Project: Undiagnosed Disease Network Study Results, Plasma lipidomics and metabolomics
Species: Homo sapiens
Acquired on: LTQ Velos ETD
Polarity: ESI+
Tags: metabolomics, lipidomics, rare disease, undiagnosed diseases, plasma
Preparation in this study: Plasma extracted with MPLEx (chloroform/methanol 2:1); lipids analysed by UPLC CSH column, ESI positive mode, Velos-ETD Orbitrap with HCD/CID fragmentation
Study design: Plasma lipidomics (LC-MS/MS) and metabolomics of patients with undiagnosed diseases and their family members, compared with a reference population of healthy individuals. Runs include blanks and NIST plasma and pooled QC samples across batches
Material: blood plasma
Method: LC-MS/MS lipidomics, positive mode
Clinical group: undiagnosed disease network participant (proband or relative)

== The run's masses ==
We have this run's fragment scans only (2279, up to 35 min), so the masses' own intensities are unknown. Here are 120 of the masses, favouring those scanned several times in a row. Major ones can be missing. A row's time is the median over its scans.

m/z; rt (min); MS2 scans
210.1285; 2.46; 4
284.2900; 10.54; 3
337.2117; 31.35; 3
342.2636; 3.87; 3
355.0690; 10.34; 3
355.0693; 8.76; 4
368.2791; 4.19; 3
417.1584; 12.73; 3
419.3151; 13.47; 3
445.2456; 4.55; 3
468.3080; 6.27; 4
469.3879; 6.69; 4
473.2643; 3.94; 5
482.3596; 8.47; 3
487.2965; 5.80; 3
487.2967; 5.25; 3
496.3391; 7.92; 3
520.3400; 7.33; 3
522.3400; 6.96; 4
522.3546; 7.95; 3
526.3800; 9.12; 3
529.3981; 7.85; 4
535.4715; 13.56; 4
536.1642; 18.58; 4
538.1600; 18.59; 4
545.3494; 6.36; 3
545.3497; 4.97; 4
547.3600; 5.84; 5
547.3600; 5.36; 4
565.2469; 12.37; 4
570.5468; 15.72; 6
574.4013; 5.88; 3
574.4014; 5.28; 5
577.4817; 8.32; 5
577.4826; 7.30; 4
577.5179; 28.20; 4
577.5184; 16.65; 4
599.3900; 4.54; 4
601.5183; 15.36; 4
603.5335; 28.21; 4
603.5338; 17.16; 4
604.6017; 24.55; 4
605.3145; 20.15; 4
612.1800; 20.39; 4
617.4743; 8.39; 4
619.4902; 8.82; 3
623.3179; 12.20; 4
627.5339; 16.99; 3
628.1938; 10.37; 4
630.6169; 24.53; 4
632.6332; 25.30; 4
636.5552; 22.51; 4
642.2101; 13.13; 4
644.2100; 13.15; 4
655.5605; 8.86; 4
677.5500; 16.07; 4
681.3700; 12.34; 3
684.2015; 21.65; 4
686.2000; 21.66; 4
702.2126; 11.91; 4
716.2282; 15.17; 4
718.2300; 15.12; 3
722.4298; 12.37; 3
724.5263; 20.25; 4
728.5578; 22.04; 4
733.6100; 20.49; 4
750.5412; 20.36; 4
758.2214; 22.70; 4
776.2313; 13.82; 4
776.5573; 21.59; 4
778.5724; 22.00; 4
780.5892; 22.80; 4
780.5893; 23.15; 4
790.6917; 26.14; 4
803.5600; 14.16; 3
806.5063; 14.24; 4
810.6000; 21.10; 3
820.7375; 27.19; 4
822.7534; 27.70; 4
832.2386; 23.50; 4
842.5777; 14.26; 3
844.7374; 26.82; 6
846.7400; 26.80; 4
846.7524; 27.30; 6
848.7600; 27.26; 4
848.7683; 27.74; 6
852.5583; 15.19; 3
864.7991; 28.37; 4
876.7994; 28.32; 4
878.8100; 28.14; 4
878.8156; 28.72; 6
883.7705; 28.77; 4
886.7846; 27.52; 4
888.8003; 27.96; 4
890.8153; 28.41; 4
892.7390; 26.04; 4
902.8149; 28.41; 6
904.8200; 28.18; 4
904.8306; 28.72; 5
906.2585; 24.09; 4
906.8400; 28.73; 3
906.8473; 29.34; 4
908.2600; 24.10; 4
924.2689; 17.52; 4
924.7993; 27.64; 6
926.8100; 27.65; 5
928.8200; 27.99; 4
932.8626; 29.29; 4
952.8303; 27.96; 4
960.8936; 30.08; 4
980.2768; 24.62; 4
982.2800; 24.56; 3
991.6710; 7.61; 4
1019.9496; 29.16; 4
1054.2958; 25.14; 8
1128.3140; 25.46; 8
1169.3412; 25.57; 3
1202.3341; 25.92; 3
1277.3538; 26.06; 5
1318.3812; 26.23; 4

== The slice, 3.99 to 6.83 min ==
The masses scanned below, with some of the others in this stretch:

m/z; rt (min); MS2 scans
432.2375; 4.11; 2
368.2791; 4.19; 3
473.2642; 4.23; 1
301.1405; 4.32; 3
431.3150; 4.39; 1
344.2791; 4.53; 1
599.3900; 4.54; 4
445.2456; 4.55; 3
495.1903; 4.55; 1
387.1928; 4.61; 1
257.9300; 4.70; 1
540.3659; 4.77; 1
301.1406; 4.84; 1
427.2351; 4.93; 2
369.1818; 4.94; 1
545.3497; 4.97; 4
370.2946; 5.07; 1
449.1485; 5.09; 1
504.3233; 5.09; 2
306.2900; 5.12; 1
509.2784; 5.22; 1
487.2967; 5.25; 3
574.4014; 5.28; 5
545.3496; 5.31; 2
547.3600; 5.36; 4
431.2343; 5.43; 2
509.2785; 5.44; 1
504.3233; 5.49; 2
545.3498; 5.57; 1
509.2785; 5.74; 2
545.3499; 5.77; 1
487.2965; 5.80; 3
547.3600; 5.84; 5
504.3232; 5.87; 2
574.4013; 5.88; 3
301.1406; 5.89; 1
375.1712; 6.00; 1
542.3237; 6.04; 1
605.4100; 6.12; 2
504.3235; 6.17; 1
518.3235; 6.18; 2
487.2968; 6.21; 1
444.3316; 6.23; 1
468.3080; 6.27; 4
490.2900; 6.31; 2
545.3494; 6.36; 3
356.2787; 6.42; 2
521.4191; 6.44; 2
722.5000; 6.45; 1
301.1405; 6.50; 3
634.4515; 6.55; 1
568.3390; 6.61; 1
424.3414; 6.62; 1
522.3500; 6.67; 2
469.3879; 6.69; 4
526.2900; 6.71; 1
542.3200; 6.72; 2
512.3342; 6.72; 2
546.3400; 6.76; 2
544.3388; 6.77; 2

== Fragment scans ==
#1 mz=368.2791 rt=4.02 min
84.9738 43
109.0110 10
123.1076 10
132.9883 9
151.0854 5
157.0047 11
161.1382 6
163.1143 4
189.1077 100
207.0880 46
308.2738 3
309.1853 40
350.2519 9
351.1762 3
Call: Tentative composition C21H38NO4+. This scan alone may not settle the call. Much of the strong signal is not assigned to this ion.

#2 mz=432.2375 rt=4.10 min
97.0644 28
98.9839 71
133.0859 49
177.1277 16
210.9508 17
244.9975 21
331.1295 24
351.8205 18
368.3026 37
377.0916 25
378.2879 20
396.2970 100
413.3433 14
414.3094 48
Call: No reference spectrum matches. No formula scored well. Fragments with one fitting formula: 133.0859 C6H13O3+, 97.0644 C6H9O+. Possible markers: 133.0859 (polyethylene glycol unit).

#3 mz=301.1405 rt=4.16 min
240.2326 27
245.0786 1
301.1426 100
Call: Ion formula C16H22NaO4+; adduct and structure open. This ion alone may not settle the call.

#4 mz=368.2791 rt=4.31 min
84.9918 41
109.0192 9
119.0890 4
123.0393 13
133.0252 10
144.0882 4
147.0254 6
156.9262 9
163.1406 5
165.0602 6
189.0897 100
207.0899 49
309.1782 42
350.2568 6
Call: Tentative composition C21H38NO4+.

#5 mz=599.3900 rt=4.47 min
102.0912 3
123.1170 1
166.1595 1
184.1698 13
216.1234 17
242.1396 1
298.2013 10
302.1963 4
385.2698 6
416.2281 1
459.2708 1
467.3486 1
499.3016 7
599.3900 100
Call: Tentative composition C31H55N2O9+.
Peak formulas, by exact mass:
  102.0912: C5H12NO+
  123.1170: C9H15+
  166.1595: C11H20N+
  184.1698: C11H22NO+
  216.1234: C10H18NO4+
  298.2013: C16H28NO4+
  302.1963: C15H28NO5+
  385.2698: C20H37N2O5+
  416.2281: C20H34NO8+
  459.2708: C22H39N2O8+
  467.3486: C26H47N2O5+
  499.3016: C25H43N2O8+
  599.3900: C31H55N2O9+ (precursor)

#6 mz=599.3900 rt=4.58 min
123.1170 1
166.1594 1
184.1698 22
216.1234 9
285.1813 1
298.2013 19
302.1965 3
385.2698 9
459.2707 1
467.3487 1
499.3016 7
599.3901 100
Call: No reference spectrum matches. Formula candidates: C31H55N2O9+, score 0.39. Fragments with one fitting formula: 166.1594 C11H20N+.

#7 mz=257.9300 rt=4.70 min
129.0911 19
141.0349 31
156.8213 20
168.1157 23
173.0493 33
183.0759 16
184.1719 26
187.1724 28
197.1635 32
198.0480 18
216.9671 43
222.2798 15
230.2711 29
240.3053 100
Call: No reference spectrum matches. No formula scored well.

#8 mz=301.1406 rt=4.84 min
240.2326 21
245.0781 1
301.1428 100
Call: Tentative composition C16H22NaO4+. This ion alone may not settle the call.

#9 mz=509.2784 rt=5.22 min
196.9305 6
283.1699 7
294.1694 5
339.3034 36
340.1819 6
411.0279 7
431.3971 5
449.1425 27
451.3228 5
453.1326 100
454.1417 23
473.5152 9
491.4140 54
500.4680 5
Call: Ion formula C29H43NaO4P+; adduct and structure open. This ion alone may not settle the call. Much of the strong signal is not assigned to this ion.

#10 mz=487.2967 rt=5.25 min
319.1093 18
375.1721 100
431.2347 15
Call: Tentatively CC(C)(C)c1cc2c(c(C(C)(C)C)c1)OP(=O)(O)Oc1c(cc(C(C)(C)C)cc1C(C)(C)C)C2 (C29H43O4P, [M+H]+). Class: Organic phosphoric acids and derivatives.
Peak formulas, by exact mass:
  319.1093: C17H20O4P+
  375.1721: C21H28O4P+
  431.2347: C25H36O4P+ (C4H8 lost)
Candidates for C29H43O4P [M+H]+, with the chance of each:
  CC(C)(C)c1cc2c(c(C(C)(C)C)c1)OP(=O)(O)Oc1c(cc(C(C)(C)C)cc1C(C)(C)C)C2 (0.54)
  CC(C)(C)c1ccc2c(C(C)(C)C)c1Cc1c(C(C)(C)C)ccc(c1C(C)(C)C)OP(=O)(O)O2 (0.04)
  COP1(=O)Oc2c(cc(C(C)(C)C)cc2C(C)(C)C)-c2cc(C(C)(C)C)cc(C(C)(C)C)c2O1 (0.04)
  CC(C)(C)c1cc2c(c(C(C)(C)C)c1)Cc1c(cc(C(C)(C)C)cc1C(C)(C)C)OP(=O)(O)O2 (0.04)
  none of these (0.34)

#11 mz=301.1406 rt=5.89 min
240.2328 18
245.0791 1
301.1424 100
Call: Ion formula C16H22NaO4+; adduct and structure open. This ion alone may not settle the call.

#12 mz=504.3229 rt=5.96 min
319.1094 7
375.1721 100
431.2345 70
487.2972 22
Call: Tentative composition C29H47NO4P+.
Peak formulas, by exact mass:
  319.1094: C17H20O4P+
  375.1721: C21H28O4P+
  431.2345: C25H36O4P+ (C4H11N lost)
  487.2972: C29H44O4P+ (NH3 lost)
Candidates for C29H43O4P [M+NH4]+, with the chance of each:
  CC(C)(C)c1cc2c(c(C(C)(C)C)c1)OP(=O)(O)Oc1c(cc(C(C)(C)C)cc1C(C)(C)C)C2 (0.47)
  none of these (0.53)

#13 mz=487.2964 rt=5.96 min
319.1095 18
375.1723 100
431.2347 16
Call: Tentatively CC(C)(C)c1cc2c(c(C(C)(C)C)c1)OP(=O)(O)Oc1c(cc(C(C)(C)C)cc1C(C)(C)C)C2 (C29H43O4P, [M+H]+). Class: Organic phosphoric acids and derivatives.
Peak formulas, by exact mass:
  319.1095: C17H20O4P+
  375.1723: C21H28O4P+
  431.2347: C25H36O4P+ (C4H8 lost)
Candidates for C29H43O4P [M+H]+, with the chance of each:
  CC(C)(C)c1cc2c(c(C(C)(C)C)c1)OP(=O)(O)Oc1c(cc(C(C)(C)C)cc1C(C)(C)C)C2 (0.54)
  CC(C)(C)c1ccc2c(C(C)(C)C)c1Cc1c(C(C)(C)C)ccc(c1C(C)(C)C)OP(=O)(O)O2 (0.04)
  COP1(=O)Oc2c(cc(C(C)(C)C)cc2C(C)(C)C)-c2cc(C(C)(C)C)cc(C(C)(C)C)c2O1 (0.04)
  CC(C)(C)c1cc2c(c(C(C)(C)C)c1)Cc1c(cc(C(C)(C)C)cc1C(C)(C)C)OP(=O)(O)O2 (0.04)
  none of these (0.34)

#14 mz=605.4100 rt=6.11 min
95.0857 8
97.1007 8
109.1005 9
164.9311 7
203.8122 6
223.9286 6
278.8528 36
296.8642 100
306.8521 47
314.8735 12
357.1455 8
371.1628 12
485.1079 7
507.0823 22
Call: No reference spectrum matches. No formula scored well. Fragments with one fitting formula: 97.1007 C7H13+, 95.0857 C7H11+.

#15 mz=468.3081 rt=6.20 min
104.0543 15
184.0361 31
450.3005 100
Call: Ion formula C22H47NO7P+; adduct and structure open. This scan alone may not settle the call.

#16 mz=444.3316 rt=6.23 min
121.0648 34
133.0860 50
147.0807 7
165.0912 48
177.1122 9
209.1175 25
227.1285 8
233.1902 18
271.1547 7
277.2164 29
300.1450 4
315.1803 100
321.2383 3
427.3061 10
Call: Likely CC(C)(C)CC(C)(C)c1ccc(OCCOCCOCCOCCOCCO)cc1 (C24H42O6, [M+NH4]+). Class: Benzene and substituted derivatives.
Peak formulas, by exact mass:
  121.0648: C8H9O+
  147.0807: C10H11O+
  165.0912: C10H13O2+
  209.1175: C12H17O3+
  227.1285: C12H19O4+
  233.1902: C16H25O+
  271.1547: C14H23O5+
  315.1803: C16H27O6+
  427.3061: C24H43O6+ (NH3 lost)
Candidates for C24H42O6 [M+NH4]+, with the chance of each:
  CC(C)(C)CC(C)(C)c1ccc(OCCOCCOCCOCCOCCO)cc1 (0.71)
  CCCCCC(C)(C)c1ccc(OCCOCCOCCOCCOCCO)cc1 (0.04)
  none of these (0.25)

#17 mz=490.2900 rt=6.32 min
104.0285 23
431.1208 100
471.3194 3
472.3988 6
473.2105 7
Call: Ion formula C22H46NNaO7P+; adduct and structure open. This scan alone may not settle the call. Much of the strong signal is not assigned to this ion.

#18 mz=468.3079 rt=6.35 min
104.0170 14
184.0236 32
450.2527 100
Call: Tentative composition C22H47NO7P+. Much of the strong signal is not assigned to this ion.

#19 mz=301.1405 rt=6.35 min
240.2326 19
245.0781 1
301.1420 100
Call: Ion formula C16H22NaO4+; adduct and structure open. This ion alone may not settle the call.

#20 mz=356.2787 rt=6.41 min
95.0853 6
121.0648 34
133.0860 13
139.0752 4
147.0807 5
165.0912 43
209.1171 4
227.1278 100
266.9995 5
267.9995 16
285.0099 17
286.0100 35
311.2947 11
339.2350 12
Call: Tentatively CC(C)(C)CC(C)(C)c1ccc(OCCOCCOCCO)cc1 (C20H34O4, [M+NH4]+).
Peak formulas, by exact mass:
  95.0853: C7H11+
  121.0648: C8H9O+
  147.0807: C10H11O+
  165.0912: C10H13O2+
  227.1278: C12H19O4+
Candidates for C20H34O4 [M+NH4]+, with the chance of each:
  CC(C)(C)CC(C)(C)c1ccc(OCCOCCOCCO)cc1 (0.69)
  CCCCCC(C)(C)c1ccc(OCCOCCOCCO)cc1 (0.03)
  none of these (0.28)

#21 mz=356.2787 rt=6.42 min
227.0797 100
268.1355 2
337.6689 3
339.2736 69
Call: Tentative composition C20H38NO4+. This scan alone may not settle the call. Much of the strong signal is not assigned to this ion.

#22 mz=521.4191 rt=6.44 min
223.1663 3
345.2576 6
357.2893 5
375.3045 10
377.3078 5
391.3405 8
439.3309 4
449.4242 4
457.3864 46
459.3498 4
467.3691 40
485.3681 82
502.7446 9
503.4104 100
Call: Tentative composition C32H57O5+.

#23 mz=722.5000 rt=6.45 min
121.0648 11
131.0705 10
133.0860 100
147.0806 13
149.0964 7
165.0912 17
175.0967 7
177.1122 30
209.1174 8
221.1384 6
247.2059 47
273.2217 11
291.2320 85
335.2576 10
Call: Tentatively CCCCCCCCCc1ccc(OCCOCCOCCOCCOCCOCCOCCOCCOCCOCCOCCO)cc1 or a related isomer (C37H68O12, [M+NH4]+). Class: Phenol ethers.
Peak formulas, by exact mass:
  121.0648: C8H9O+
  131.0705: C6H11O3+
  133.0860: C6H13O3+
  147.0806: C10H11O+
  149.0964: C10H13O+
  165.0912: C10H13O2+
  175.0967: C8H15O4+
  177.1122: C8H17O4+
  209.1174: C12H17O3+
  221.1384: C10H21O5+
  247.2059: C17H27O+
  273.2217: C19H29O+
  291.2320: C19H31O2+
  335.2576: C21H35O3+
Candidates for C37H68O12 [M+NH4]+, with the chance of each:
  CCCCCCCCCc1ccc(OCCOCCOCCOCCOCCOCCOCCOCCOCCOCCOCCO)cc1 (0.39)
  CCCCCCC(C)(C)c1ccc(OCCOCCOCCOCCOCCOCCOCCOCCOCCOCCOCCO)cc1 (0.05)
  CCC(C)CCC(CC)c1ccc(OCCOCCOCCOCCOCCOCCOCCOCCOCCOCCOCCO)cc1 (0.05)
  CCCCCC(C)(CC)c1ccc(OCCOCCOCCOCCOCCOCCOCCOCCOCCOCCOCCO)cc1 (0.04)
  none of these (0.47)

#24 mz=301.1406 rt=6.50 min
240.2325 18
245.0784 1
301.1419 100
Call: Ion formula C16H22NaO4+; adduct and structure open. This ion alone may not settle the call.

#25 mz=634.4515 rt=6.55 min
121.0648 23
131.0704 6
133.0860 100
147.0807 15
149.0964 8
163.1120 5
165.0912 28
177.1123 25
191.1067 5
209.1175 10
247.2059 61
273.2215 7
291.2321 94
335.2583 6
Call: Tentatively Nonoxynol-9, CCCCCCCCCc1ccc(OCCOCCOCCOCCOCCOCCOCCOCCOCCO)cc1 (C33H60O10, [M+NH4]+). Class: Phenol ethers.
Peak formulas, by exact mass:
  121.0648: C8H9O+
  131.0704: C6H11O3+
  133.0860: C6H13O3+
  147.0807: C10H11O+
  149.0964: C10H13O+
  163.1120: C11H15O+
  165.0912: C10H13O2+
  177.1123: C8H17O4+
  191.1067: C12H15O2+
  209.1175: C12H17O3+
  247.2059: C17H27O+
  273.2215: C19H29O+
  291.2321: C19H31O2+
  335.2583: C21H35O3+
Candidates for C33H60O10 [M+NH4]+, with the chance of each:
  Nonoxynol-9, CCCCCCCCCc1ccc(OCCOCCOCCOCCOCCOCCOCCOCCOCCO)cc1 (0.52)
  CCC(C)CCC(CC)c1ccc(OCCOCCOCCOCCOCCOCCOCCOCCOCCO)cc1 (0.07)
  CCC(C)CC(C)(CC)c1ccc(OCCOCCOCCOCCOCCOCCOCCOCCOCCO)cc1 (0.06)
  CCCCCCC(C)(C)c1ccc(OCCOCCOCCOCCOCCOCCOCCOCCOCCO)cc1 (0.05)
  none of these (0.30)

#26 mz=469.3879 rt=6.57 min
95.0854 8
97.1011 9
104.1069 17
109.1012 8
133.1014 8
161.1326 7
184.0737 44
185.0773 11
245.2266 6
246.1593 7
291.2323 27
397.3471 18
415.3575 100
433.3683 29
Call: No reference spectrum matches. No formula scored well. Neutral losses: 2 H2O to 433.3683, 3 H2O to 415.3575. Fragments with one fitting formula: 161.1326 C12H17+, 133.1014 C10H13+, 109.1012 C8H13+, 104.1069 C5H14NO+, 97.1011 C7H13+, 95.0854 C7H11+. Possible markers: 104.1069 (choline).

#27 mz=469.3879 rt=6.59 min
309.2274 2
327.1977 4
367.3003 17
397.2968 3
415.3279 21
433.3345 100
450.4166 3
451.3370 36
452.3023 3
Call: Tentative composition C28H53O5+. This scan alone may not settle the call. Much of the strong signal is not assigned to this ion.

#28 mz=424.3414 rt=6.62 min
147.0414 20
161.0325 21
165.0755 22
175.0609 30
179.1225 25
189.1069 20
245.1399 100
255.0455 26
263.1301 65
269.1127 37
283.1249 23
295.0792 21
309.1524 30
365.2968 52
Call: Tentative composition C25H46NO4+. This scan alone may not settle the call. Much of the strong signal is not assigned to this ion.

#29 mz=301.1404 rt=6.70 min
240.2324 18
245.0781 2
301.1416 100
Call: Ion formula C16H22NaO4+; adduct and structure open. This ion alone may not settle the call.

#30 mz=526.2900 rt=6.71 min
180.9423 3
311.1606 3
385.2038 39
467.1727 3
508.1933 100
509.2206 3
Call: Tentative composition C30H36N7O2+. This scan alone may not settle the call. Much of the strong signal is not assigned to this ion.

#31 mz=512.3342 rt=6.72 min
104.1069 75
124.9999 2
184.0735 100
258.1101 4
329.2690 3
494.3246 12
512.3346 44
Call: Tentatively the lipid LPC 16:0;O (C24H50NO8P, [M+H]+).
Peak formulas, by exact mass:
  104.1069: C5H14NO+
  184.0735: C5H15NO4P+
  258.1101: C8H21NO6P+
  494.3246: C24H49NO7P+ (H2O lost)
  512.3346: C24H51NO8P+ (precursor)

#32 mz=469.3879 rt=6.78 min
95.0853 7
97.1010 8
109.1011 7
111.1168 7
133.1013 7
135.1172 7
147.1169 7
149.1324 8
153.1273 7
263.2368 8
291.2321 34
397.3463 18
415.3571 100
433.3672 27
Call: Ion C28H53O5+, likely [M+H]+ of C28H52O5; structure open.
Peak formulas, by exact mass:
  95.0853: C7H11+
  97.1010: C7H13+
  109.1011: C8H13+
  111.1168: C8H15+
  133.1013: C10H13+
  135.1172: C10H15+
  147.1169: C11H15+
  149.1324: C11H17+
  153.1273: C10H17O+
  263.2368: C18H31O+
  397.3463: C28H45O+
  415.3571: C28H47O2+ (3 H2O lost)
  433.3672: C28H49O3+ (2 H2O lost)

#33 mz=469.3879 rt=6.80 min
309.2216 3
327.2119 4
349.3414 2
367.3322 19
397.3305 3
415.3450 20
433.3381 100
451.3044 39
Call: Tentative composition C28H53O5+. This scan alone may not settle the call. Much of the strong signal is not assigned to this ion.

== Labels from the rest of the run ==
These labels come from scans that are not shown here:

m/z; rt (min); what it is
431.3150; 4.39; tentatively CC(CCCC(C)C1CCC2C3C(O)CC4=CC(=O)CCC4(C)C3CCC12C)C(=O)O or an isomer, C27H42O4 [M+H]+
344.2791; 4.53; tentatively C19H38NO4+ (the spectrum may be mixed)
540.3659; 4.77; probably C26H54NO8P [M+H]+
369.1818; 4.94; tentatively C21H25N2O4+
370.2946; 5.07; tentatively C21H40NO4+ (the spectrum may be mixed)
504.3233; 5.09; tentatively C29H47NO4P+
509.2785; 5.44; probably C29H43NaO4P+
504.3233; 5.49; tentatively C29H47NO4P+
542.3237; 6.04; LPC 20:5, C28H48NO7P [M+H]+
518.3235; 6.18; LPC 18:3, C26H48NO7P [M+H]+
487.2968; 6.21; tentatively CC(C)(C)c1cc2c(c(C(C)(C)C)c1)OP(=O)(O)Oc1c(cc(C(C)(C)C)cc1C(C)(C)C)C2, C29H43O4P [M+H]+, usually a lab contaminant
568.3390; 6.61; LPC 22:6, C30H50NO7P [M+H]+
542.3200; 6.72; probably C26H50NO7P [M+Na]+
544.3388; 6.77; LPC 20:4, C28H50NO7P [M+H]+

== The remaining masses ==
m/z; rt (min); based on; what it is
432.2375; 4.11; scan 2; unassigned
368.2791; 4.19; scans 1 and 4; tentatively C21H38NO4+ (the spectrum may be mixed)
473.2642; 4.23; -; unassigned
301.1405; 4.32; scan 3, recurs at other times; probably C16H22NaO4+ (perhaps background, or a peak's tail)
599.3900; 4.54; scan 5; tentatively C31H55N2O9+
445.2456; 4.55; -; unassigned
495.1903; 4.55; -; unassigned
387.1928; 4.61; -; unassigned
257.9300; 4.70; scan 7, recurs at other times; unassigned (perhaps background, or a peak's tail)
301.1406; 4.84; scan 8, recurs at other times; tentatively C16H22NaO4+ (perhaps background, or a peak's tail)
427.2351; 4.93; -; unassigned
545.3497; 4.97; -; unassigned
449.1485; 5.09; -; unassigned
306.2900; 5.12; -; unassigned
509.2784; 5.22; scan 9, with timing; probably [M+Na]+ of the molecule that gives 487.2967 (C29H43O4P), usually a lab contaminant
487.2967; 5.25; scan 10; tentatively CC(C)(C)c1cc2c(c(C(C)(C)C)c1)OP(=O)(O)Oc1c(cc(C(C)(C)C)cc1C(C)(C)C)C2, C29H43O4P [M+H]+, usually a lab contaminant
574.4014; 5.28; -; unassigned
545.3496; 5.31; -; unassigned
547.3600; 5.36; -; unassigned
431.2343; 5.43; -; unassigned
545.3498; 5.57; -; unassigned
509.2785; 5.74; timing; probably [M+Na]+ of the molecule that gives 487.2965 (C29H43O4P), usually a lab contaminant
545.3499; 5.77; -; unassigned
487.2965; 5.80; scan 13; tentatively CC(C)(C)c1cc2c(c(C(C)(C)C)c1)OP(=O)(O)Oc1c(cc(C(C)(C)C)cc1C(C)(C)C)C2, C29H43O4P [M+H]+, usually a lab contaminant
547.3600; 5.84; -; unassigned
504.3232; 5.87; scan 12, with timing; probably [M+NH4]+ of the molecule that gives 487.2965 (C29H43O4P), usually a lab contaminant
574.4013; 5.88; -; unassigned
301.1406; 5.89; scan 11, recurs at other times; probably C16H22NaO4+ (perhaps background, or a peak's tail)
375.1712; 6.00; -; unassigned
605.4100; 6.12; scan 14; unassigned
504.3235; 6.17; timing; probably [M+NH4]+ of the molecule that gives 487.2968 (C29H43O4P), usually a lab contaminant
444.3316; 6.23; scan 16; likely CC(C)(C)CC(C)(C)c1ccc(OCCOCCOCCOCCOCCO)cc1, C24H42O6 [M+NH4]+, usually a lab contaminant
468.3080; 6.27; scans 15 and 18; probably C22H47NO7P+
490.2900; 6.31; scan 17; probably C22H46NNaO7P+ (the spectrum may be mixed)
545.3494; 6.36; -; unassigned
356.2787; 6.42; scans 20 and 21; tentatively CC(C)(C)CC(C)(C)c1ccc(OCCOCCOCCO)cc1, C20H34O4 [M+NH4]+, usually a lab contaminant
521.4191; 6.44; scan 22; tentatively C32H57O5+
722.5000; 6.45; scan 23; tentatively CCCCCCCCCc1ccc(OCCOCCOCCOCCOCCOCCOCCOCCOCCOCCOCCO)cc1 or an isomer, C37H68O12 [M+NH4]+, usually a lab contaminant
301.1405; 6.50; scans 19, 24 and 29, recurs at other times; probably C16H22NaO4+ (perhaps background, or a peak's tail)
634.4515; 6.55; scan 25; tentatively Nonoxynol-9, C33H60O10 [M+NH4]+, usually a lab contaminant
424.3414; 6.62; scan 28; tentatively C25H46NO4+ (the spectrum may be mixed)
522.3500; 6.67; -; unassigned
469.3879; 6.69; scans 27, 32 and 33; probably C28H52O5 [M+H]+
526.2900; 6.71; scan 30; tentatively C30H36N7O2+ (the spectrum may be mixed)
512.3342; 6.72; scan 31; tentatively LPC 16:0;O, C24H50NO8P [M+H]+
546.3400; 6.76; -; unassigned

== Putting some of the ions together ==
- At 5.25 min, 2 masses probably come from one molecule, tentatively CC(C)(C)c1cc2c(c(C(C)(C)C)c1)OP(=O)(O)Oc1c(cc(C(C)(C)C)cc1C(C)(C)C)C2 (C29H43O4P), usually a lab contaminant: 487.2967 [M+H]+ and 509.2784 [M+Na]+.
- At 5.80 min, 3 masses probably come from one molecule, tentatively CC(C)(C)c1cc2c(c(C(C)(C)C)c1)OP(=O)(O)Oc1c(cc(C(C)(C)C)cc1C(C)(C)C)C2 (C29H43O4P), usually a lab contaminant: 487.2965 [M+H]+, 509.2785 [M+Na]+ and 504.3232 [M+NH4]+.
- At 6.21 min, 2 masses probably come from one molecule, tentatively CC(C)(C)c1cc2c(c(C(C)(C)C)c1)OP(=O)(O)Oc1c(cc(C(C)(C)C)cc1C(C)(C)C)C2 (C29H43O4P), usually a lab contaminant: 487.2968 [M+H]+ and 504.3235 [M+NH4]+.